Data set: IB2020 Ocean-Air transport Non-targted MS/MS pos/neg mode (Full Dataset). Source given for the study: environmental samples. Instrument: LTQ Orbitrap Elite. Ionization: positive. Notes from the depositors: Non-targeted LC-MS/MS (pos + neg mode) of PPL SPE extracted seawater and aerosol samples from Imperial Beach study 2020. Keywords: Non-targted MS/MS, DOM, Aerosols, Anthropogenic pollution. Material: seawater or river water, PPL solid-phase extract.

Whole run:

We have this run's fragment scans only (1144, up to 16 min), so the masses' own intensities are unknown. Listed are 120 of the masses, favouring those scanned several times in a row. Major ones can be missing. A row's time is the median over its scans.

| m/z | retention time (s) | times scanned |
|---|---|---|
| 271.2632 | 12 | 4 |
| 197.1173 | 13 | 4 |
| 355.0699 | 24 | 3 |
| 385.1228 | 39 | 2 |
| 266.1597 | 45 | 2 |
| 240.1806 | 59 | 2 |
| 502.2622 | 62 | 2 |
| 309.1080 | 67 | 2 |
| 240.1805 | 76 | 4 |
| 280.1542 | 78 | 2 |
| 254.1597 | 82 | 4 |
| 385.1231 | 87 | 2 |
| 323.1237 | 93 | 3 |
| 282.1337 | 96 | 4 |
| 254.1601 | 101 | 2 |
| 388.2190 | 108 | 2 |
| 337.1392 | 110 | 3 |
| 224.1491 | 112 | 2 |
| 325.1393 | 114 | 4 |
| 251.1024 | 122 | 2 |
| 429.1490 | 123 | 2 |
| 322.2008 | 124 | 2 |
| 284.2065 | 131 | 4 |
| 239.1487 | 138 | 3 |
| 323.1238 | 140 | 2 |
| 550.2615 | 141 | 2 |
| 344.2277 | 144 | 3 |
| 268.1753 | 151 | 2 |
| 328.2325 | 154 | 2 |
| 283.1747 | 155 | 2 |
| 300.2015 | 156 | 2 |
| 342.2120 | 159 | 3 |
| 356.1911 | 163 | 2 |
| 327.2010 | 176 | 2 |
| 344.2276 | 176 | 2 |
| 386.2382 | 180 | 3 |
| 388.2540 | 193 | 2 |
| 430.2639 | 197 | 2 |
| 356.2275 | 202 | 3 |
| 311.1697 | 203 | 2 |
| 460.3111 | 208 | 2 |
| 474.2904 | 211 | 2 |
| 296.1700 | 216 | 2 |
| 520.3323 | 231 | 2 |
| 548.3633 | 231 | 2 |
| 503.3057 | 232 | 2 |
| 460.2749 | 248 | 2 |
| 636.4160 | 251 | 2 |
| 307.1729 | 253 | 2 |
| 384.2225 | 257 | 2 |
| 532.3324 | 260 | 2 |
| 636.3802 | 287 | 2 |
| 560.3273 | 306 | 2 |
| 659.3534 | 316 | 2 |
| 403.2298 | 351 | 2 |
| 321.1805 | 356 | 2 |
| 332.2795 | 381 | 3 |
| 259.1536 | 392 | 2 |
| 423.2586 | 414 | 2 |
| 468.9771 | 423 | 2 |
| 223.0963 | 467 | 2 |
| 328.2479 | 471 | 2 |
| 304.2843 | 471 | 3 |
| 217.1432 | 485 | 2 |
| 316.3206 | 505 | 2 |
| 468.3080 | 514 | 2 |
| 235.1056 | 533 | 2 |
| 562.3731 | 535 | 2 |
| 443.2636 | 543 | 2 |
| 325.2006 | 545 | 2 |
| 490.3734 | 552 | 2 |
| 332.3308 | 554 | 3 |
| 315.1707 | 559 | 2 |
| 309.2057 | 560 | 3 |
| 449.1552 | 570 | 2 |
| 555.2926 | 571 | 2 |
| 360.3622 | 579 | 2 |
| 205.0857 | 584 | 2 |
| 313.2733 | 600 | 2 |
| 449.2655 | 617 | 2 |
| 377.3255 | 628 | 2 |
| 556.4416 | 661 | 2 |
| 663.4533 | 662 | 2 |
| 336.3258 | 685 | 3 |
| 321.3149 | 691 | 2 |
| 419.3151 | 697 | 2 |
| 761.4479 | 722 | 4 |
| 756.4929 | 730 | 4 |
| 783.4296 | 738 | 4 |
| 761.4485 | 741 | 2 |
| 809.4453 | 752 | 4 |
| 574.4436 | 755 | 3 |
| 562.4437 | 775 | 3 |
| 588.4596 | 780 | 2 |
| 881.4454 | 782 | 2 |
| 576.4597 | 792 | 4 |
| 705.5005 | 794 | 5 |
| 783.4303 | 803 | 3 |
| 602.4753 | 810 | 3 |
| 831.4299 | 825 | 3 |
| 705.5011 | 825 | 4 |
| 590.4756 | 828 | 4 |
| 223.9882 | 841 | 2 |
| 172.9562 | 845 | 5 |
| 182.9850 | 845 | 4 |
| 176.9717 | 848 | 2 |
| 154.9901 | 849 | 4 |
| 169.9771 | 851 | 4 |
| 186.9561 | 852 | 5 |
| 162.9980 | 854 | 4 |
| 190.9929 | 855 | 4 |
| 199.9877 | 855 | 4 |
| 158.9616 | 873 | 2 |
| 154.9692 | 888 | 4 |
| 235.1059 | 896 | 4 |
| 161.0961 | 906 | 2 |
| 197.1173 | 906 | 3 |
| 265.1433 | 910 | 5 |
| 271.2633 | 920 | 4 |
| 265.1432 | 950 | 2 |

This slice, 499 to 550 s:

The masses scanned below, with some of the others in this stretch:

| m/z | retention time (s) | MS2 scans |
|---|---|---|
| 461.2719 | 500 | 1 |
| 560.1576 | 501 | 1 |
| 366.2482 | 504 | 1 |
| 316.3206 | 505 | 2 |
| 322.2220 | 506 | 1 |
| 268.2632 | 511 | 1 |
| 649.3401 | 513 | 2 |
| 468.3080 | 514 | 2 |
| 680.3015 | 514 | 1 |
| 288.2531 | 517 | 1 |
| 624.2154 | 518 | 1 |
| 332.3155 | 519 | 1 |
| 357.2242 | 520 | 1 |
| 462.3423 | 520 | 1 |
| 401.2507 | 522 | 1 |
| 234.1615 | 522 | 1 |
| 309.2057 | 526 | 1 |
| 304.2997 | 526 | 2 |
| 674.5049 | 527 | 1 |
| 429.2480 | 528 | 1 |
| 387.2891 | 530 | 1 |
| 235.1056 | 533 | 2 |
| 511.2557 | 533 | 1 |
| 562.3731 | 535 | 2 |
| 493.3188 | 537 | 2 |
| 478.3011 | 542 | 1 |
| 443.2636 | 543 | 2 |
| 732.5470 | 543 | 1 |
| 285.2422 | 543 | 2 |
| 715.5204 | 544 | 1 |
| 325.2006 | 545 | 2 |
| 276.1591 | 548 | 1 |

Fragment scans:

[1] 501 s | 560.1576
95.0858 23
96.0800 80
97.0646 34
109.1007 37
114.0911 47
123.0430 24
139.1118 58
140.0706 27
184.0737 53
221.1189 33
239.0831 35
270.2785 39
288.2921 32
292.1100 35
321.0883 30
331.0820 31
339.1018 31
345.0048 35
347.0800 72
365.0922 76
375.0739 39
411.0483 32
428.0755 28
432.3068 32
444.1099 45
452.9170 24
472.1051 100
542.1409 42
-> Small ions: 123.0430 C7H7O2+, 114.0911 C6H12NO+, 109.1007 C8H13+, 97.0646 C6H9O+, 96.0800 C6H10N+.

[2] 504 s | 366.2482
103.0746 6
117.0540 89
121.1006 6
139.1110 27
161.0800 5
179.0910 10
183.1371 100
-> Peaks explained: 183.1371 C11H19O2+, 179.0910 C7H15O5+, 139.1110 C9H15O+, 117.0540 C5H9O3+. Ion C17H36NO7+, likely [M+NH4]+ of C17H32O7; structure open. Estimated probability 0.96. Class: Carboxylic acids and derivatives.

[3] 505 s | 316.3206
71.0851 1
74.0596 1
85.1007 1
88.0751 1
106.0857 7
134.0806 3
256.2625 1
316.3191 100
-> Peaks explained: 256.2625 C16H34NO+, 106.0857 C4H12NO2+. The ion is C19H42NO2+. Estimated probability 0.99.
Candidates, with the chance of each: 2-[2-hydroxyethyl(pentadecyl)amino]ethanol, CCCCCCCCCCCCCCCN(CCO)CCO as [M+H]+: 0.17 | FA 19:0, CCCCCCCCCCCCCCCCCCC(=O)O as [M+NH4]+: 0.11 | Methyl stearate, CCCCCCCCCCCCCCCCCC(=O)OC as [M+NH4]+: 0.07 | other: 0.65

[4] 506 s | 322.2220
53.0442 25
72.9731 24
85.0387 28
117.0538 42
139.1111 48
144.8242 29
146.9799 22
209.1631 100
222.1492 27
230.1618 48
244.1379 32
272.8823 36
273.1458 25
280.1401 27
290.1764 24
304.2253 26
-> Ion formula probably C15H32NO6+. Another ion of the same compound would help confirm this.

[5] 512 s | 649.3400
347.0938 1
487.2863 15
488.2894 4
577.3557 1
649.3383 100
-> Neutral losses: C6H10O5 to 487.2863. Ion C29H54NaO14+, likely [M+Na]+ of C29H54O14; structure open. Estimated probability 0.98.

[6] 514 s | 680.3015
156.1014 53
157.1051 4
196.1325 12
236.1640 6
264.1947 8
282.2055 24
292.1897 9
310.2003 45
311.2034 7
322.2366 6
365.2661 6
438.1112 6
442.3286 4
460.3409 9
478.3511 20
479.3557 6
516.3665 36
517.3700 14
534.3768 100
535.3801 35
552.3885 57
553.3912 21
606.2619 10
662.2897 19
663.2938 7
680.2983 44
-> Neutral losses: H2O to 662.2897. Small ions: 156.1014 C8H14NO2+.

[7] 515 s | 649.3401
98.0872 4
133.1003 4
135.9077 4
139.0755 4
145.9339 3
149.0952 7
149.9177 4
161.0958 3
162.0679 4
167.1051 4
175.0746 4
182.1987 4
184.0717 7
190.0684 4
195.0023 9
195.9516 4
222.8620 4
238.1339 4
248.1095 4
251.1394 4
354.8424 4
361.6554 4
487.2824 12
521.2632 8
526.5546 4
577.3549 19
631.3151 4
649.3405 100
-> Small ions: 149.0952 C10H13O+, 133.1003 C10H13+.

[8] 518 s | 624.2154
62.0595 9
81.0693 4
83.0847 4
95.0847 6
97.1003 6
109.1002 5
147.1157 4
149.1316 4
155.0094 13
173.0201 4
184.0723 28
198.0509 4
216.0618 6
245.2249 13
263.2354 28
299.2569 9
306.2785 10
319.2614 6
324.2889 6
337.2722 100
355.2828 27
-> Small ions: 97.1003 C7H13+, 95.0847 C7H11+, 62.0595 C2H8NO+.

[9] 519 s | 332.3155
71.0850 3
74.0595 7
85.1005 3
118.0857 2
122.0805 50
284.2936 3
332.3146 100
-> Assigned product ions: 284.2936 C18H38NO+, 122.0805 C4H12NO3+, 74.0595 C3H8NO+. The ion is C19H42NO3+. Estimated probability 0.95. Class: Organonitrogen compounds.

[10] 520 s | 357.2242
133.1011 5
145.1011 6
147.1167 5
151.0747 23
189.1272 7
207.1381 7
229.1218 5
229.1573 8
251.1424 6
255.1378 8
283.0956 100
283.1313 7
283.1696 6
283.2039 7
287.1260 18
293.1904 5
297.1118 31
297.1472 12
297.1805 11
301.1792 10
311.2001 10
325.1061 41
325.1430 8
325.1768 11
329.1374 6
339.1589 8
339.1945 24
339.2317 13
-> Ion formula probably C17H34NaO6+. Another ion of the same compound would help confirm this.

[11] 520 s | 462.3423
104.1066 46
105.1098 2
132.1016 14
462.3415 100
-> Assigned product ions: 132.1016 C6H14NO2+, 104.1066 C5H14NO+. [M+H]+ of C24H47NO7; a weak lead is LDGCC 14:0, CCCCCCCCCCCCCC(=O)OCC(O)COC(OCC[N+](C)(C)C)C(=O)[O-] or something close to it. Estimated probability 0.63.

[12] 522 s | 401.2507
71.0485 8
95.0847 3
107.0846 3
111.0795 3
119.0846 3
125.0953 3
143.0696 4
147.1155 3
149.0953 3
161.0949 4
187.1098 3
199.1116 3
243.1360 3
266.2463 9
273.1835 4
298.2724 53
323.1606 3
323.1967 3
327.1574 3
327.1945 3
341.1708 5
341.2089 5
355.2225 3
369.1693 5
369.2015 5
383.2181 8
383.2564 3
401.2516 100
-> Small ions: 161.0949 C11H13O+, 143.0696 C7H11O3+, 125.0953 C8H13O+, 95.0847 C7H11+, 71.0485 C4H7O+.

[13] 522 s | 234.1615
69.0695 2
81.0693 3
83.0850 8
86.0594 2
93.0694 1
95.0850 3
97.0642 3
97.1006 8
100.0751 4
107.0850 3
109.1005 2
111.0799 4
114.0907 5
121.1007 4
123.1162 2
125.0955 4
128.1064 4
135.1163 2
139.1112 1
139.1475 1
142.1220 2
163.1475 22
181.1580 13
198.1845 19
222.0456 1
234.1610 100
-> Neutral losses: HCl to 198.1845. Ion formula probably C12H25ClNO+. Estimated probability 0.79.

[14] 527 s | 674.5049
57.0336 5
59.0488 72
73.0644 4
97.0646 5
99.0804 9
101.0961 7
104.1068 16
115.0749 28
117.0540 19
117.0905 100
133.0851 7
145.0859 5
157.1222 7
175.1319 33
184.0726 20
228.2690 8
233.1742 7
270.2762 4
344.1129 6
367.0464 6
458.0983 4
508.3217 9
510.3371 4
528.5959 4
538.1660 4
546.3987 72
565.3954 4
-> Fragments: 175.1319 C9H19O3+, 117.0905 C6H13O2+, 117.0540 C5H9O3+, 115.0749 C6H11O2+, 99.0804 C6H11O+, 59.0488 C3H7O+. Likely PPG (11), CC(O)COC(C)COC(C)COC(C)COC(C)COC(C)COC(C)COC(C)COC(C)COC(C)COC(C)CO (C33H68O12, [M+NH4]+). Estimated probability 0.71.
Candidates for C33H68O12 [M+NH4]+, with the chance of each: PPG (11), CC(O)COC(C)COC(C)COC(C)COC(C)COC(C)COC(C)COC(C)COC(C)COC(C)COC(C)CO: 0.71 | other: 0.29

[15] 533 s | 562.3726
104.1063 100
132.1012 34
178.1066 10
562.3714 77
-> Assigned ions: 178.1066 C7H16NO4+, 132.1012 C6H14NO2+, 104.1063 C5H14NO+. [M+H]+ of C32H51NO7; a weak lead is LDGCC 22:6, CCC=CCC=CCC=CCC=CCC=CCC=CCCC(=O)OCC(O)COC(OCC[N+](C)(C)C)C(=O)[O-] or something close to it. Estimated probability 0.66.

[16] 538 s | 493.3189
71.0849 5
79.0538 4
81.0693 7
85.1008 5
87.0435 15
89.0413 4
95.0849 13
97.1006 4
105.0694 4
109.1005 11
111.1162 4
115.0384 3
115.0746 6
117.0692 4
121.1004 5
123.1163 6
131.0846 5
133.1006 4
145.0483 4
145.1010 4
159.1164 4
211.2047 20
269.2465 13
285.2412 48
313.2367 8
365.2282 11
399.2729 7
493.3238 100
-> Small ions: 123.1163 C9H15+, 109.1005 C8H13+, 95.0849 C7H11+, 87.0435 C4H7O2+, 81.0693 C6H9+. Tentative formulas, best first: C25H49O7S+ 0.31.

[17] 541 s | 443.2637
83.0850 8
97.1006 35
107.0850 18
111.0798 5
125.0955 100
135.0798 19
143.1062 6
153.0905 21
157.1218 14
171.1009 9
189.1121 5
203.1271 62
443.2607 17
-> Peaks explained: 203.1271 C10H19O4+, 125.0955 C8H13O+, 97.1006 C7H13+. Ion C23H39O8+, likely [M+H]+ of C23H38O8; structure open. Estimated probability 0.74.

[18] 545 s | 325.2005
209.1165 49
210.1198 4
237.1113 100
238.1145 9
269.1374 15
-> Neutral losses: C4H8 to 269.1374. Peaks explained: 269.1374 C14H21O5+, 237.1113 C13H17O4+, 209.1165 C12H17O3+. Ion C18H29O5+, likely [M+H]+ of C18H28O5; structure open. Estimated probability 0.82.

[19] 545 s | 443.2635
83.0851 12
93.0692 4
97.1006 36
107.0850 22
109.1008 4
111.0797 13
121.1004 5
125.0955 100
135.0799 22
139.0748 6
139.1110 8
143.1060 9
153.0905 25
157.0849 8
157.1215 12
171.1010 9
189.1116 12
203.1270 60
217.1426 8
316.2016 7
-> Ion C23H39O8+, likely [M+H]+ of C23H38O8; structure open. Estimated probability 0.73.

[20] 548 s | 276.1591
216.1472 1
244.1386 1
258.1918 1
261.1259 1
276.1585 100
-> The ion is C16H22NO3+. This scan alone may not settle the call.

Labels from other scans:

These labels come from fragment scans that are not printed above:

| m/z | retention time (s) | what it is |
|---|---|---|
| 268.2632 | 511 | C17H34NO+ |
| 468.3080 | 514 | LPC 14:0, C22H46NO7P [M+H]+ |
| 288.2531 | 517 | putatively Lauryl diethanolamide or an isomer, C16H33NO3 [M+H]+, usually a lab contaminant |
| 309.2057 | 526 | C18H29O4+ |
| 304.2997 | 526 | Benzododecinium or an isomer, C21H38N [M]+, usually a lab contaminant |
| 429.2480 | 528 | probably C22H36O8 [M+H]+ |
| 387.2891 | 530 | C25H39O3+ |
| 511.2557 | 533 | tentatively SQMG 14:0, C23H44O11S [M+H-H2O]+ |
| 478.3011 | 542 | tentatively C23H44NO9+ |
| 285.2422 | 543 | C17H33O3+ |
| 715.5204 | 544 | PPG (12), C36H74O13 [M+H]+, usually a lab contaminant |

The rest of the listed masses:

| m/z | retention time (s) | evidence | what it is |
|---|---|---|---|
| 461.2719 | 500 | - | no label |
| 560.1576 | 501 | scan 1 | no label |
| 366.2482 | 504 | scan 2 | probably C17H32O7 [M+NH4]+ |
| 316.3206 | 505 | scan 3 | C19H42NO2+ |
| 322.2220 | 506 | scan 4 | tentatively C15H32NO6+ |
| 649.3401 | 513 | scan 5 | probably C29H54O14 [M+Na]+ |
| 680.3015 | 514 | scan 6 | no label |
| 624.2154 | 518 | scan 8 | no label |
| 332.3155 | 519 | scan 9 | C19H42NO3+ |
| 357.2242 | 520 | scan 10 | tentatively C17H34NaO6+ |
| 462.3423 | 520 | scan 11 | tentatively LDGCC 14:0 or an isomer, C24H47NO7 [M+H]+ |
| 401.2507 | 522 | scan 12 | no label |
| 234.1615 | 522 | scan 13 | tentatively C12H25ClNO+ |
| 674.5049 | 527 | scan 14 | likely PPG (11), C33H68O12 [M+NH4]+, usually a lab contaminant |
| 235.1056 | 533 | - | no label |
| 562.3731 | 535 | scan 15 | tentatively LDGCC 22:6 or an isomer, C32H51NO7 [M+H]+ |
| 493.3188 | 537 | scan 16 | no label |
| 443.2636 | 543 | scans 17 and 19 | probably C23H38O8 [M+H]+ |
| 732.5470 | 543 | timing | probably [M+NH4]+ of the molecule that gives 715.5204 (PPG (12)), usually a lab contaminant |
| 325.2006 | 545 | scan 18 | probably C18H28O5 [M+H]+ |
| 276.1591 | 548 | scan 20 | probably C16H22NO3+ |

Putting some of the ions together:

- At 544 s, 2 masses probably come from one molecule, PPG (12) (C36H74O13), usually a lab contaminant: 715.5204 [M+H]+ and 732.5470 [M+NH4]+.